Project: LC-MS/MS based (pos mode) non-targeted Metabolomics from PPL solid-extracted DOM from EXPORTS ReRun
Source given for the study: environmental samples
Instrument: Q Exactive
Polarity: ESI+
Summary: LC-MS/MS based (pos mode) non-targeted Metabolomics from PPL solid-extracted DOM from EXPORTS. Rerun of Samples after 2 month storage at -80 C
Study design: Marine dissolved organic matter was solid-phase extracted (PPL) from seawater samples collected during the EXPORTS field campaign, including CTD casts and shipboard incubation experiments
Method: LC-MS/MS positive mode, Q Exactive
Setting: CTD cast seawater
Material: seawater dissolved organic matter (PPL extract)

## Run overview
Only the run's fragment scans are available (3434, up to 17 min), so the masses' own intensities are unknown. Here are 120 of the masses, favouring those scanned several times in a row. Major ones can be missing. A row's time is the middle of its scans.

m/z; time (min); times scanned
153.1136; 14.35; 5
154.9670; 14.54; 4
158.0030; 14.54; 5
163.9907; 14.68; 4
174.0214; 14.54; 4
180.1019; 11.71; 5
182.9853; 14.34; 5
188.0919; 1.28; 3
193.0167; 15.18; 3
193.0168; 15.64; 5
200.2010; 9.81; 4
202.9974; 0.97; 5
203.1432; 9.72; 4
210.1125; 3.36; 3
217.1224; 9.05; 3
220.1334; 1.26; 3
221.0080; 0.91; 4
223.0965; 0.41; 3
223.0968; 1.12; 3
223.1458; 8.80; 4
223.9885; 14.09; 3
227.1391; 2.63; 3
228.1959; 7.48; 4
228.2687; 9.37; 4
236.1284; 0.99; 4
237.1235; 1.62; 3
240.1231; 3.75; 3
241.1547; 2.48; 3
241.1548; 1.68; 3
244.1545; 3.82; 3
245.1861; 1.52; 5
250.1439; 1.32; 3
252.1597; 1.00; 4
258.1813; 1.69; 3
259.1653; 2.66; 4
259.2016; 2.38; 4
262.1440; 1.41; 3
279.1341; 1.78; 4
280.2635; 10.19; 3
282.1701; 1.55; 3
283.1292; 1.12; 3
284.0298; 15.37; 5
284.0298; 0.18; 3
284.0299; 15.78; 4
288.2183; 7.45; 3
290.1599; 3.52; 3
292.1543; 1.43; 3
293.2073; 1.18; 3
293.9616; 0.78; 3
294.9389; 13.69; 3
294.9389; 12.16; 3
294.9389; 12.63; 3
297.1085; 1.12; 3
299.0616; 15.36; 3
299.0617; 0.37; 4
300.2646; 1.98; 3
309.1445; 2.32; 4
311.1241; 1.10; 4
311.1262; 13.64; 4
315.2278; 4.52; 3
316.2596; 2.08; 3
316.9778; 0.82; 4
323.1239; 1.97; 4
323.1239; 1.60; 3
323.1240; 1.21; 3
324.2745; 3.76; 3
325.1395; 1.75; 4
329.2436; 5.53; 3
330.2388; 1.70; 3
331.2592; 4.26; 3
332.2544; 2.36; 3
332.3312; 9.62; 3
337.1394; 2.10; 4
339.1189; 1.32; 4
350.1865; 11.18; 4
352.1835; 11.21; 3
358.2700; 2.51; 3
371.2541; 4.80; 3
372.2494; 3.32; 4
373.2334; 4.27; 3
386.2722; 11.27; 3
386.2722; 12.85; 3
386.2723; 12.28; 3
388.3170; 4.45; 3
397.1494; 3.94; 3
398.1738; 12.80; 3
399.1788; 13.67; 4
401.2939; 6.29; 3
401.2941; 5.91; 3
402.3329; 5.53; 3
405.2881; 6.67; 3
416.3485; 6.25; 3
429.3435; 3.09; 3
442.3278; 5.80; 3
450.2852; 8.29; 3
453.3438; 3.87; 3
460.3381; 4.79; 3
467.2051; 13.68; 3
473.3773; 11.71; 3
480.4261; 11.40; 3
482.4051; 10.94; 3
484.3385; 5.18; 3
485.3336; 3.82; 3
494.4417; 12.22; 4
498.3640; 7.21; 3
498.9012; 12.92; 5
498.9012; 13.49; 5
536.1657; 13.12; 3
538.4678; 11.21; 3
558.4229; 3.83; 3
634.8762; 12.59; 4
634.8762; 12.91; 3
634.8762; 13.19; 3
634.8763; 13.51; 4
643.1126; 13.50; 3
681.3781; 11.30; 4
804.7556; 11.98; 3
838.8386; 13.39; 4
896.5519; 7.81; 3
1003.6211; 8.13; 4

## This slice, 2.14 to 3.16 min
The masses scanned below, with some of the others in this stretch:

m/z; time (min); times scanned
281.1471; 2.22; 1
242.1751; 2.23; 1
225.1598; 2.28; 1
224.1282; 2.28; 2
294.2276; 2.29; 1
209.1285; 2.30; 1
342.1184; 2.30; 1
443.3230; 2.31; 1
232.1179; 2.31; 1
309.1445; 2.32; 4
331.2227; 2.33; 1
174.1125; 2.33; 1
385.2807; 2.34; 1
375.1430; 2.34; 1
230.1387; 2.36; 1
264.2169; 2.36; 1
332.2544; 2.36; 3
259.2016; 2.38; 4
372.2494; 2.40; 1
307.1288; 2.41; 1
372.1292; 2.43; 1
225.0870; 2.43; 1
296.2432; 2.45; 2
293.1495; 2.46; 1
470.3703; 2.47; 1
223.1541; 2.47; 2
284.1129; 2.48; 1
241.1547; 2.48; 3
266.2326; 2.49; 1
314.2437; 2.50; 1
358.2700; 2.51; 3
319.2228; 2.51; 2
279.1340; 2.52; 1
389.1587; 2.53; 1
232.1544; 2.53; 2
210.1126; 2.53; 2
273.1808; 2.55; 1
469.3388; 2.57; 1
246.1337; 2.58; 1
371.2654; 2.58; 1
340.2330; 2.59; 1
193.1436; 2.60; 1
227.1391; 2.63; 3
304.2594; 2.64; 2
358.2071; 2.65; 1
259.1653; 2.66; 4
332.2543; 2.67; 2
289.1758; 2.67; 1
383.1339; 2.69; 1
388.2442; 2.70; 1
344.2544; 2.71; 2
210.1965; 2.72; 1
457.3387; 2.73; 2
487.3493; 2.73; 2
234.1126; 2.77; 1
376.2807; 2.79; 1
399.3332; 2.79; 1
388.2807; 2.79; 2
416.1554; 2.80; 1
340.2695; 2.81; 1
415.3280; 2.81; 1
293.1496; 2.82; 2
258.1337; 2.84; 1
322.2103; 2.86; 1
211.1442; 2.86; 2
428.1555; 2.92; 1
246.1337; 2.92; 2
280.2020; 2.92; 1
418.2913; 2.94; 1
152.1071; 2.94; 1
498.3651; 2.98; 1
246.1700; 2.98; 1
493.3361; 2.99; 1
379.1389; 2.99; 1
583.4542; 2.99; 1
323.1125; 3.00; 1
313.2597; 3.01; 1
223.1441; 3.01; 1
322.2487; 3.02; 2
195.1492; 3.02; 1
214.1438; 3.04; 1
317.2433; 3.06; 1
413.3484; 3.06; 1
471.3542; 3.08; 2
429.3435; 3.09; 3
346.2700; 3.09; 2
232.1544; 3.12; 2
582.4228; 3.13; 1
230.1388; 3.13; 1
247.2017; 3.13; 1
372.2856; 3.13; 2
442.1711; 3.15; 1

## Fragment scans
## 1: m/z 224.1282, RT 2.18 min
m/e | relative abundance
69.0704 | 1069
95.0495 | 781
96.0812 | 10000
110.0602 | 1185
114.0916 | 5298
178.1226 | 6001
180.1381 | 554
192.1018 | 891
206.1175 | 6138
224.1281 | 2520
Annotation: Ion formula C12H18NO3+; adduct and structure open. Confidence 1.00.
Assigned peaks: 224.1281 = C12H18NO3+ precursor; 206.1175 = C12H16NO2+ (loss of H2O); 192.1018 = C11H14NO2+ (loss of CH4O); 180.1381 = C11H18NO+ (loss of CO2); 178.1226 = C11H16NO+ (loss of CH2O2); 114.0916 = C6H12NO+; 110.0602 = C6H8NO+; 96.0812 = C6H10N+; 95.0495 = C6H7O+; 69.0704 = C5H9+

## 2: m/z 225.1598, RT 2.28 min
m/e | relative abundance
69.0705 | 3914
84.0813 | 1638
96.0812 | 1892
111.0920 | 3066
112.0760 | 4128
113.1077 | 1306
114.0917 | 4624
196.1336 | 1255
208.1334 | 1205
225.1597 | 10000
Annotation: Ion formula C12H21N2O2+; adduct and structure open. Confidence 0.98.
Assigned peaks: 225.1597 = C12H21N2O2+ precursor; 208.1334 = C12H18NO2+ (loss of NH3); 196.1336 = C11H18NO2+ (loss of CH3N); 114.0917 = C6H12NO+; 113.1077 = C6H13N2+; 112.0760 = C6H10NO+; 111.0920 = C6H11N2+; 96.0812 = C6H10N+; 84.0813 = C5H10N+; 69.0705 = C5H9+

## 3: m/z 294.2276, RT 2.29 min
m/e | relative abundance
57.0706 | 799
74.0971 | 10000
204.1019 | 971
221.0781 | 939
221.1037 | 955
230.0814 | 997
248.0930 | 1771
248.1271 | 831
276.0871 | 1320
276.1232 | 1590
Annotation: Tentative composition C14H32NO5+. The call may need more than this one scan. Confidence 0.82.
Assigned peaks: 57.0706 = C4H9+

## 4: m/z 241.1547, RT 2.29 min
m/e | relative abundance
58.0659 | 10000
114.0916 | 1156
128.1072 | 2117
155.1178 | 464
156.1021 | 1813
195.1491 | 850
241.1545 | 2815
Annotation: Ion formula C12H21N2O3+; adduct and structure open. Confidence 0.99.
Assigned peaks: 241.1545 = C12H21N2O3+ precursor; 195.1491 = C11H19N2O+ (loss of CH2O2); 156.1021 = C8H14NO2+ (loss of C4H7NO); 155.1178 = C8H15N2O+ (loss of C4H6O2); 128.1072 = C7H14NO+; 114.0916 = C6H12NO+; 58.0659 = C3H8N+

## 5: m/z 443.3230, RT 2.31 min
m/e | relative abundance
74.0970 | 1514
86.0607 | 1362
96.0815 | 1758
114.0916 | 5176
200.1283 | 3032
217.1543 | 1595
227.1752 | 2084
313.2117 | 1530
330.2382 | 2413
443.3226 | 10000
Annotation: C22H43N4O5+; most likely C22H42N4O5 as [M+H]+. No structure assigned. Confidence 0.98.
Assigned peaks: 443.3226 = C22H43N4O5+ precursor; 227.1752 = C12H23N2O2+; 200.1283 = C10H18NO3+; 114.0916 = C6H12NO+; 96.0815 = C6H10N+; 86.0607 = C4H8NO+; 74.0970 = C4H12N+
Candidates for C22H42N4O5 [M+H]+, with the chance of each: NCCCCCC(=O)NCCCCCC(=O)NCCCCCC(=O)NCCCC(=O)O (in silico), p=21%; none of these, p=79%

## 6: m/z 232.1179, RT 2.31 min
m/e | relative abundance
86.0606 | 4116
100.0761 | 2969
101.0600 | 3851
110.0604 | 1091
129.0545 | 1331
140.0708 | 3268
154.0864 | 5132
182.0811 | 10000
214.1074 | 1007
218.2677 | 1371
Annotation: C10H18NO5+; most likely C10H17NO5 as [M+H]+. No structure assigned. Confidence 0.99. Class: Carboxylic acids and derivatives.
Assigned peaks: 214.1074 = C10H16NO4+ (loss of H2O); 182.0811 = C9H12NO3+; 154.0864 = C8H12NO2+ (loss of C2H6O3); 140.0708 = C7H10NO2+ (loss of C3H8O3); 129.0545 = C6H9O3+; 110.0604 = C6H8NO+; 101.0600 = C5H9O2+; 100.0761 = C5H10NO+; 86.0606 = C4H8NO+

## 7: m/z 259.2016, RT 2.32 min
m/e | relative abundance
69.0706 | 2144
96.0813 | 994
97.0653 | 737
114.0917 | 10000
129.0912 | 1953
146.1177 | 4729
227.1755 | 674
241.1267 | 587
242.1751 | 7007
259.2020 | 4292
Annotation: C13H27N2O3+; most likely C13H26N2O3 as [M+H]+. No structure assigned. Confidence 0.99.
Assigned peaks: 259.2020 = C13H27N2O3+ precursor; 242.1751 = C13H24NO3+ (loss of NH3); 227.1755 = C12H23N2O2+ (loss of CH4O); 146.1177 = C7H16NO2+; 129.0912 = C7H13O2+; 114.0917 = C6H12NO+; 97.0653 = C6H9O+; 96.0813 = C6H10N+; 69.0706 = C5H9+
Candidates for C13H26N2O3 [M+H]+, with the chance of each: methyl 6-(6-aminohexanoylamino)hexanoate, COC(=O)CCCCCNC(=O)CCCCCN (in silico), p=14%; none of these, p=86%

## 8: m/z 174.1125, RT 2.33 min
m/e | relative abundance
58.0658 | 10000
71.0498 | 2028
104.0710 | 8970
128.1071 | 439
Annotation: C8H16NO3+; most likely C8H15NO3 as [M+H]+. No structure assigned. Confidence 0.99.
Assigned peaks: 128.1071 = C7H14NO+ (loss of CH2O2); 104.0710 = C4H10NO2+ (loss of C4H6O); 71.0498 = C4H7O+; 58.0658 = C3H8N+

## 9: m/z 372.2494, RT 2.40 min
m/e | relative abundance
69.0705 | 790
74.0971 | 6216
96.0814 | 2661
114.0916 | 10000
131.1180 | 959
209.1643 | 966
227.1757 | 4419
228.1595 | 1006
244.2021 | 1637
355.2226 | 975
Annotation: C18H34N3O5+; most likely C18H33N3O5 as [M+H]+. No structure assigned. Confidence 0.81.
Assigned peaks: 244.2021 = C12H26N3O2+; 228.1595 = C12H22NO3+; 227.1757 = C12H23N2O2+; 131.1180 = C6H15N2O+; 114.0916 = C6H12NO+; 96.0814 = C6H10N+; 74.0971 = C4H12N+; 69.0705 = C5H9+

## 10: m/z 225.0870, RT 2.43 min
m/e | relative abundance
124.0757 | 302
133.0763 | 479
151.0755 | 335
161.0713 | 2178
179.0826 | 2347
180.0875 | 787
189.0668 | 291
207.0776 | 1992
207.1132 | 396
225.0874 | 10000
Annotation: Ion formula C10H13N2O4+; adduct and structure open. Confidence 0.99.
Assigned peaks: 225.0874 = C10H13N2O4+ precursor; 207.0776 = C10H11N2O3+ (loss of H2O); 189.0668 = C10H9N2O2+ (loss of 2 H2O); 179.0826 = C9H11N2O2+ (loss of CH2O2); 161.0713 = C9H9N2O+ (loss of CH2O2 + H2O); 151.0755 = C9H11O2+ (loss of CH2N2O2); 133.0763 = C8H9N2+ (loss of C2H4O4); 124.0757 = C7H10NO+
Candidates for C10H12N2O4 [M+H]+, with the chance of each: 3-[5-(2-carboxyethyl)pyrazin-2-yl]propanoic acid, O=C(O)CCc1cnc(CCC(=O)O)cn1, p=21%; none of these, p=79%

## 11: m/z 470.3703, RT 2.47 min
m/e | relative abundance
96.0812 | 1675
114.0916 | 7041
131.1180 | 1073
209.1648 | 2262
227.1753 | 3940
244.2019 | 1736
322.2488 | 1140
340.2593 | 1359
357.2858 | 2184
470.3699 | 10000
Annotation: Ion formula C24H48N5O4+; adduct and structure open. Confidence 0.99.
Assigned peaks: 470.3699 = C24H48N5O4+ precursor; 244.2019 = C12H26N3O2+; 227.1753 = C12H23N2O2+; 209.1648 = C12H21N2O+; 131.1180 = C6H15N2O+; 114.0916 = C6H12NO+; 96.0812 = C6H10N+

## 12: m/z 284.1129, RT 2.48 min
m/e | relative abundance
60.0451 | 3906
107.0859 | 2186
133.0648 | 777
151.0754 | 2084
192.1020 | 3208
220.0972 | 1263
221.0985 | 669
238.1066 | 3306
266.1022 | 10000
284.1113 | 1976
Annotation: C13H18NO6+; most likely C13H17NO6 as [M+H]+. No structure assigned. Confidence 0.97.
Assigned peaks: 284.1113 = C13H18NO6+ precursor; 266.1022 = C13H16NO5+ (loss of H2O); 220.0972 = C12H14NO3+ (loss of CH2O2 + H2O); 192.1020 = C11H14NO2+ (loss of C2H4O4); 151.0754 = C9H11O2+; 133.0648 = C9H9O+; 107.0859 = C8H11+; 60.0451 = C2H6NO+

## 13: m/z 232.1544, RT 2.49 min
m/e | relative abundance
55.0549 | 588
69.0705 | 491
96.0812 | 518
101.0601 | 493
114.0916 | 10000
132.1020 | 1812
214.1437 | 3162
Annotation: Ion formula C11H22NO4+; adduct and structure open. Confidence 1.00.
Assigned peaks: 214.1437 = C11H20NO3+ (loss of H2O); 132.1020 = C6H14NO2+; 114.0916 = C6H12NO+; 101.0601 = C5H9O2+; 96.0812 = C6H10N+; 69.0705 = C5H9+; 55.0549 = C4H7+

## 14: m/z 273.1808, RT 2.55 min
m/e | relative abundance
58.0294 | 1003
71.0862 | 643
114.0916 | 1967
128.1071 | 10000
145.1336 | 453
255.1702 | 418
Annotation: C13H25N2O4+; most likely C13H24N2O4 as [M+H]+. No structure assigned. Confidence 0.78.
Assigned peaks: 255.1702 = C13H23N2O3+ (loss of H2O); 145.1336 = C7H17N2O+; 128.1071 = C7H14NO+; 114.0916 = C6H12NO+; 71.0862 = C5H11+; 58.0294 = C2H4NO+
Candidates for C13H24N2O4 [M+H]+, with the chance of each: CNC(=O)CCCCCNC(=O)CCCCC(=O)O (in silico), p=16%; none of these, p=84%

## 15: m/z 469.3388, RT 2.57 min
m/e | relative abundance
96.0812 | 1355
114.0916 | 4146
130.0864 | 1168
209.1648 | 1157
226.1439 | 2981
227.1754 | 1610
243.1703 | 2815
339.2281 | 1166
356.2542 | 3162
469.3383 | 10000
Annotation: Ion formula C24H45N4O5+; adduct and structure open. Confidence 0.99.
Assigned peaks: 469.3383 = C24H45N4O5+ precursor; 339.2281 = C18H31N2O4+; 243.1703 = C12H23N2O3+; 227.1754 = C12H23N2O2+; 226.1439 = C12H20NO3+; 209.1648 = C12H21N2O+; 130.0864 = C6H12NO2+; 114.0916 = C6H12NO+; 96.0812 = C6H10N+

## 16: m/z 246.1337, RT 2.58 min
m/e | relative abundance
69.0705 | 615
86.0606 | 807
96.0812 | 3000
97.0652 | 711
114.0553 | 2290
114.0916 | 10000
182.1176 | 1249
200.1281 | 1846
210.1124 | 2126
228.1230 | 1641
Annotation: Ion formula C11H20NO5+; adduct and structure open. Confidence 1.00.
Assigned peaks: 228.1230 = C11H18NO4+ (loss of H2O); 210.1124 = C11H16NO3+ (loss of 2 H2O); 200.1281 = C10H18NO3+ (loss of CH2O2); 182.1176 = C10H16NO2+ (loss of CH2O2 + H2O); 114.0916 = C6H12NO+; 114.0553 = C5H8NO2+; 97.0652 = C6H9O+; 96.0812 = C6H10N+; 86.0606 = C4H8NO+; 69.0705 = C5H9+

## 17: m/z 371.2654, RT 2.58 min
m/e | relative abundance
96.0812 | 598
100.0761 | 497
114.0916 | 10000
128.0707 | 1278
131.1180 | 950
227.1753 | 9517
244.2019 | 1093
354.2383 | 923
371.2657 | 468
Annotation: C18H35N4O4+; most likely C18H34N4O4 as [M+H]+. No structure assigned. Confidence 0.97. Class: Fatty Acyls.
Assigned peaks: 371.2657 = C18H35N4O4+ precursor; 244.2019 = C12H26N3O2+; 227.1753 = C12H23N2O2+; 131.1180 = C6H15N2O+; 128.0707 = C6H10NO2+; 114.0916 = C6H12NO+; 100.0761 = C5H10NO+; 96.0812 = C6H10N+
Candidates for C18H34N4O4 [M+H]+, with the chance of each: NC(=O)CCCCCNC(=O)CCCCCNC(=O)CCCCC(N)=O (in silico), p=22%; none of these, p=78%

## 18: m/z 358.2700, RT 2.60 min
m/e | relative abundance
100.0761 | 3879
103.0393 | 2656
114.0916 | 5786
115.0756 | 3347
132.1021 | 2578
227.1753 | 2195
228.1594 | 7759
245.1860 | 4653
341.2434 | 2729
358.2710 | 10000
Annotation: C18H36N3O4+; most likely C18H35N3O4 as [M+H]+. No structure assigned. Confidence 0.97.
Assigned peaks: 358.2710 = C18H36N3O4+ precursor; 341.2434 = C18H33N2O4+ (loss of NH3); 245.1860 = C12H25N2O3+; 228.1594 = C12H22NO3+; 227.1753 = C12H23N2O2+; 132.1021 = C6H14NO2+; 115.0756 = C6H11O2+; 114.0916 = C6H12NO+; 103.0393 = C4H7O3+; 100.0761 = C5H10NO+
Candidates for C18H35N3O4 [M+H]+, with the chance of each: 6-[6-(6-aminohexanoylamino)hexanoylamino]hexanoic acid, NCCCCCC(=O)NCCCCCC(=O)NCCCCCC(=O)O, p=43%; none of these, p=57%

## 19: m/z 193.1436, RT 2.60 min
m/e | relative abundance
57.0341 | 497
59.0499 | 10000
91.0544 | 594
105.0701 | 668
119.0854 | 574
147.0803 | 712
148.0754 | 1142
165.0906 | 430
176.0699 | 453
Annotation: C9H21O4+; most likely C9H20O4 as [M+H]+. No structure assigned. Confidence 0.91.
Assigned peaks: 105.0701 = C8H9+; 91.0544 = C7H7+; 59.0499 = C3H7O+; 57.0341 = C3H5O+
Candidates for C9H20O4 [M+H]+, with the chance of each: 2-[2-(2-hydroxypropoxy)propoxy]propan-1-ol, CC(O)COC(C)COC(C)CO, p=19%; 1-[2-(2-hydroxypropoxy)propoxy]propan-2-ol, CC(O)COCC(C)OCC(C)O, p=10%; 3-[3-(3-hydroxypropoxy)propoxy]propan-1-ol, OCCCOCCCOCCCO, p=7%; none of these, p=64%

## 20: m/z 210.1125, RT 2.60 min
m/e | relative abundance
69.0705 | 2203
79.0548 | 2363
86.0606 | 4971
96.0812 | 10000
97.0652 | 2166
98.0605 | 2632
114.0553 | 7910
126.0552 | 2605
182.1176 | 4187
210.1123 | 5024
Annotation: Ion formula C11H16NO3+; adduct and structure open. Confidence 1.00.
Assigned peaks: 210.1123 = C11H16NO3+ precursor; 182.1176 = C10H16NO2+ (loss of CO); 126.0552 = C6H8NO2+ (loss of C5H8O); 114.0553 = C5H8NO2+ (loss of C6H8O); 98.0605 = C5H8NO+; 97.0652 = C6H9O+; 96.0812 = C6H10N+; 86.0606 = C4H8NO+; 79.0548 = C6H7+; 69.0705 = C5H9+

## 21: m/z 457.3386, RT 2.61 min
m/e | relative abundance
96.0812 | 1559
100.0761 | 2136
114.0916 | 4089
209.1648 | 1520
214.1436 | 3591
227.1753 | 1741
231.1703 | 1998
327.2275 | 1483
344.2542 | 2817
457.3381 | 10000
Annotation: C23H45N4O5+; most likely C23H44N4O5 as [M+H]+. No structure assigned. Confidence 0.99.
Assigned peaks: 457.3381 = C23H45N4O5+ precursor; 231.1703 = C11H23N2O3+; 227.1753 = C12H23N2O2+; 214.1436 = C11H20NO3+; 209.1648 = C12H21N2O+; 114.0916 = C6H12NO+; 100.0761 = C5H10NO+; 96.0812 = C6H10N+

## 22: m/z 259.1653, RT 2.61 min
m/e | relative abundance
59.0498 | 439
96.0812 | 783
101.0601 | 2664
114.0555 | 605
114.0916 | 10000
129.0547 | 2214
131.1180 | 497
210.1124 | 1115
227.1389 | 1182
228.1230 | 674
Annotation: C12H23N2O4+; most likely C12H22N2O4 as [M+H]+. No structure assigned. Confidence 0.93.
Assigned peaks: 228.1230 = C11H18NO4+ (loss of CH5N); 227.1389 = C11H19N2O3+ (loss of CH4O); 210.1124 = C11H16NO3+; 131.1180 = C6H15N2O+; 129.0547 = C6H9O3+; 114.0916 = C6H12NO+; 114.0555 = C5H8NO2+; 101.0601 = C5H9O2+; 96.0812 = C6H10N+; 59.0498 = C3H7O+

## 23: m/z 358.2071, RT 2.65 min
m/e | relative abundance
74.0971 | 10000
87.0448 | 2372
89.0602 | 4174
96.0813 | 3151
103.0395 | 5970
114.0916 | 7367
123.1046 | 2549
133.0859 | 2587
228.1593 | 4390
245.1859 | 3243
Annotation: Likely magnesium adduct ion: MgC16H33N3O2Cl+. Confidence 0.51.

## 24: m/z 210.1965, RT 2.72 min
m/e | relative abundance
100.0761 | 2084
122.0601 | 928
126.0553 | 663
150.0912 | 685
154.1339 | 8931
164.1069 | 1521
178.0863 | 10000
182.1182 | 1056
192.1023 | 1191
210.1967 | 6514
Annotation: Losses from the precursor: C4H8 to 154.1339. Small ions: 154.1339 C8H16N3+.

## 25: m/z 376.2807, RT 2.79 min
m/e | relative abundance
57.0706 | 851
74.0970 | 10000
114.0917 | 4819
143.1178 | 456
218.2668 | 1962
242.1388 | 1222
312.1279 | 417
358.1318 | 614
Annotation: Tentative composition C18H38N3O5+. This ion alone may not settle the call. Confidence 0.75.
Assigned peaks: 143.1178 = C7H15N2O+; 114.0917 = C6H12NO+; 74.0970 = C4H12N+; 57.0706 = C4H9+

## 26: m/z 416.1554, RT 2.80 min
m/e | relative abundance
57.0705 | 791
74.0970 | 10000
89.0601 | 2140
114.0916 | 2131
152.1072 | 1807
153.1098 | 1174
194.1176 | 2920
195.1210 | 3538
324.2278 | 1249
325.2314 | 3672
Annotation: Tentative composition C18H26NO10+. A better scan would help confirm this. Confidence 0.87.
Assigned peaks: 194.1176 = C11H16NO2+; 152.1072 = C9H14NO+; 89.0601 = C4H9O2+; 57.0705 = C4H9+

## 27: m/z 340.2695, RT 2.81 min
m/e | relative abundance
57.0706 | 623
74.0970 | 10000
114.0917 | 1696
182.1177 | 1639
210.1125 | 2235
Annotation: Small ions: 114.0917 C6H12NO+, 74.0970 C4H12N+.

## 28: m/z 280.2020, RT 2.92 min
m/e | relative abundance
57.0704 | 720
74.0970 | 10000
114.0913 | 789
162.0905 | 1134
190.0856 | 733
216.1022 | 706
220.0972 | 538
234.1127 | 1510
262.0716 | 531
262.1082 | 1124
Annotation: Tentative composition C15H26N3O2+. A better scan would help confirm this. Confidence 0.73.
Assigned peaks: 114.0913 = C6H12NO+; 74.0970 = C4H12N+; 57.0704 = C4H9+

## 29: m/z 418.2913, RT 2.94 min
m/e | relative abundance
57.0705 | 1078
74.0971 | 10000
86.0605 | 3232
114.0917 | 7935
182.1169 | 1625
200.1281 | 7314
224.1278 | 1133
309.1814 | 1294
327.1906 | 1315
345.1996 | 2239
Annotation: Small ions: 114.0917 C6H12NO+, 86.0605 C4H8NO+, 74.0971 C4H12N+, 57.0705 C4H9+.

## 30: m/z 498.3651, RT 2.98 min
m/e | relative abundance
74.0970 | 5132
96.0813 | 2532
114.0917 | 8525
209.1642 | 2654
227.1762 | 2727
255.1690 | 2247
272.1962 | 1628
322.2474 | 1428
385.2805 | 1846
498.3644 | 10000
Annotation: Tentative composition C25H48N5O5+. Confidence 0.52.
Assigned peaks: 498.3644 = C25H48N5O5+ precursor; 255.1690 = C11H21N5O2+•; 227.1762 = C12H23N2O2+; 209.1642 = C10H19N5+•; 114.0917 = C6H12NO+; 96.0813 = C6H10N+; 74.0970 = C4H12N+

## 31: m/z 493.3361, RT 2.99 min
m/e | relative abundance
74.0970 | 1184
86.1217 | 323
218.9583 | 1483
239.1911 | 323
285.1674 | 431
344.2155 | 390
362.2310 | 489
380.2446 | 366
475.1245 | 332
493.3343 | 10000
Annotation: Small ions: 74.0970 C4H12N+.

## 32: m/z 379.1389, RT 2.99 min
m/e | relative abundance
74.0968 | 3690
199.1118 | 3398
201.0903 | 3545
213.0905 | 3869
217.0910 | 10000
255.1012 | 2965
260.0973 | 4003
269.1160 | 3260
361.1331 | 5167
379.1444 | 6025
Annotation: Tentative composition C19H23O8+.

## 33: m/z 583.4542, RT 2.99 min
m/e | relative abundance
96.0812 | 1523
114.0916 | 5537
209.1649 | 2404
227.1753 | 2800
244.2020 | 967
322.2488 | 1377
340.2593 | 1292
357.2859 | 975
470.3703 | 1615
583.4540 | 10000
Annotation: C30H59N6O5+; most likely C30H58N6O5 as [M+H]+. No structure assigned. Confidence 0.72.
Assigned peaks: 583.4540 = C30H59N6O5+ precursor; 470.3703 = C24H48N5O4+; 340.2593 = C16H32N6O2+•; 244.2020 = C12H26N3O2+; 227.1753 = C12H23N2O2+; 209.1649 = C12H21N2O+; 114.0916 = C6H12NO+; 96.0812 = C6H10N+

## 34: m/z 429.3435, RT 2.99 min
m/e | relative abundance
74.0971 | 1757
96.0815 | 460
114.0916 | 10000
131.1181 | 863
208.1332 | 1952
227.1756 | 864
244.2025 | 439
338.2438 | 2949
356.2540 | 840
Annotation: Small ions: 131.1181 C6H15N2O+, 114.0916 C6H12NO+, 74.0971 C4H12N+. Formula candidates: C22H45N4O4+, score 0.22.

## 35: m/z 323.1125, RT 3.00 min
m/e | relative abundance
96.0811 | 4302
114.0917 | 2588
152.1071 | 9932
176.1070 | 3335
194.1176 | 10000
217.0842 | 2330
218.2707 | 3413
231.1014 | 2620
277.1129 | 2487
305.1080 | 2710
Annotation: Small ions: 152.1071 C9H14NO+, 114.0917 C6H12NO+, 96.0811 C6H10N+.

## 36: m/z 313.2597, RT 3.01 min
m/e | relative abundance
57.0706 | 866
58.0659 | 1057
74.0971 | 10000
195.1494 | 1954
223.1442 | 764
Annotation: Small ions: 74.0971 C4H12N+. Formula candidates: C16H33N4O2+, score 0.34.

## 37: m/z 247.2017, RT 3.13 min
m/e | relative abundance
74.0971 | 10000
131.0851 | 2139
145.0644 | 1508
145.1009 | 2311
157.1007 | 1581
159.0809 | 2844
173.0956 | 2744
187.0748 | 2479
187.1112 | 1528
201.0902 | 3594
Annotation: Tentative composition C12H27N2O3+. This ion alone may not settle the call.

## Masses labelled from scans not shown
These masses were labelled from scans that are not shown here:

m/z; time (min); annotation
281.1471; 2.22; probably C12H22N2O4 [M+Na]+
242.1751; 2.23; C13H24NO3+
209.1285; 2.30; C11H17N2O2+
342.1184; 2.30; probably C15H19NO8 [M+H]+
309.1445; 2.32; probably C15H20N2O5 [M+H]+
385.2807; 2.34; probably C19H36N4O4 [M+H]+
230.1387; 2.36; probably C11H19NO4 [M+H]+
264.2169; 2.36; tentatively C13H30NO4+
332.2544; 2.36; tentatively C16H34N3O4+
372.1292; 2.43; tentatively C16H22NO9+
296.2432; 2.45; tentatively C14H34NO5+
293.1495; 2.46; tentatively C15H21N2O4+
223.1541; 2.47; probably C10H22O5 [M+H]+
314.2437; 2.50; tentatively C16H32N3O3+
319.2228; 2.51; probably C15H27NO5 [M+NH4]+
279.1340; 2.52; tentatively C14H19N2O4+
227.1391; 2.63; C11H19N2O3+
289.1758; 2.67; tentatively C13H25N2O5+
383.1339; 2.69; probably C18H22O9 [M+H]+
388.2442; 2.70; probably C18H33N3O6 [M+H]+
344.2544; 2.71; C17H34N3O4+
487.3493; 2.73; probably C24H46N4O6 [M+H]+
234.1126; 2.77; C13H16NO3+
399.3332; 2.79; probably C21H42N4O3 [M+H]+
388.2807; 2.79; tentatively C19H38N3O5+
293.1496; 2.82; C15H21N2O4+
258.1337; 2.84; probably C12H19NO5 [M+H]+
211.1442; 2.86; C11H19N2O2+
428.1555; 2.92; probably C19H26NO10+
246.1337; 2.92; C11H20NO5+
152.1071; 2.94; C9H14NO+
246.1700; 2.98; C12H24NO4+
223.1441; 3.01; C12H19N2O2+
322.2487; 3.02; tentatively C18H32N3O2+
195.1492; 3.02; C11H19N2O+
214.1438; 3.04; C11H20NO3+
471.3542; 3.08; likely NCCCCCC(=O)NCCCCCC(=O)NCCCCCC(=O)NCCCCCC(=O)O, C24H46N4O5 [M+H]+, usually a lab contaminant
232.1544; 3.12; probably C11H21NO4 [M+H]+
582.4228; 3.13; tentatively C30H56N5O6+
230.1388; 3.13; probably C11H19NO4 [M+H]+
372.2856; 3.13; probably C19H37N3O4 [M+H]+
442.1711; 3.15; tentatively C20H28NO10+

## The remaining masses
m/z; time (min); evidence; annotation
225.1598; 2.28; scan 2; C12H21N2O2+
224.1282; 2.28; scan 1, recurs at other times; C12H18NO3+ (perhaps background, or a peak's tail)
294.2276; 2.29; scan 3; tentatively C14H32NO5+
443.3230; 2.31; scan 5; probably C22H42N4O5 [M+H]+
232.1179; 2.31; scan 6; probably C10H17NO5 [M+H]+
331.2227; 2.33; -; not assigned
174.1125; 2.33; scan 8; probably C8H15NO3 [M+H]+
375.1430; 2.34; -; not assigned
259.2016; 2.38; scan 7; probably C13H26N2O3 [M+H]+
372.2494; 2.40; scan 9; probably C18H33N3O5 [M+H]+
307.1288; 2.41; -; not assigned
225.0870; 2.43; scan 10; C10H13N2O4+
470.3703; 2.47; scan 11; C24H48N5O4+
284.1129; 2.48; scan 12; probably C13H17NO6 [M+H]+
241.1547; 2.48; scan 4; C12H21N2O3+
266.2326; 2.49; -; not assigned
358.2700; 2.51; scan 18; probably C18H35N3O4 [M+H]+
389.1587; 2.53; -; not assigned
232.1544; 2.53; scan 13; C11H22NO4+
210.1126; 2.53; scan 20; C11H16NO3+
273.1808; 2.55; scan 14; probably C13H24N2O4 [M+H]+
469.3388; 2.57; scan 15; C24H45N4O5+
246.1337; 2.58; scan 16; C11H20NO5+
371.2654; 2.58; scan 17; probably C18H34N4O4 [M+H]+
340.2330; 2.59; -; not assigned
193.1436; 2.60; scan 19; probably C9H20O4 [M+H]+
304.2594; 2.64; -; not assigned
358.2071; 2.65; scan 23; probably a magnesium adduct ion
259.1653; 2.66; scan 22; probably C12H22N2O4 [M+H]+
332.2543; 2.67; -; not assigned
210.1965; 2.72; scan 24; not assigned
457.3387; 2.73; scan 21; probably C23H44N4O5 [M+H]+
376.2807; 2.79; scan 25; tentatively C18H38N3O5+
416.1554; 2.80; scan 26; tentatively C18H26NO10+
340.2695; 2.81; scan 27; not assigned
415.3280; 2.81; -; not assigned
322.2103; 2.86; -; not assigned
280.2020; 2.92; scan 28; tentatively C15H26N3O2+
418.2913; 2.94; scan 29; not assigned
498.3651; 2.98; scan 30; tentatively C25H48N5O5+
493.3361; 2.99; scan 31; not assigned
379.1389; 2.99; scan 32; tentatively C19H23O8+
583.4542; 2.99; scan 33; probably C30H58N6O5 [M+H]+
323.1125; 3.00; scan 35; not assigned
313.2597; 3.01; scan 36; not assigned
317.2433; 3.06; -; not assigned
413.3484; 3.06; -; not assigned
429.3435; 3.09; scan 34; not assigned
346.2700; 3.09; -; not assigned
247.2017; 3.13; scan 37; tentatively C12H27N2O3+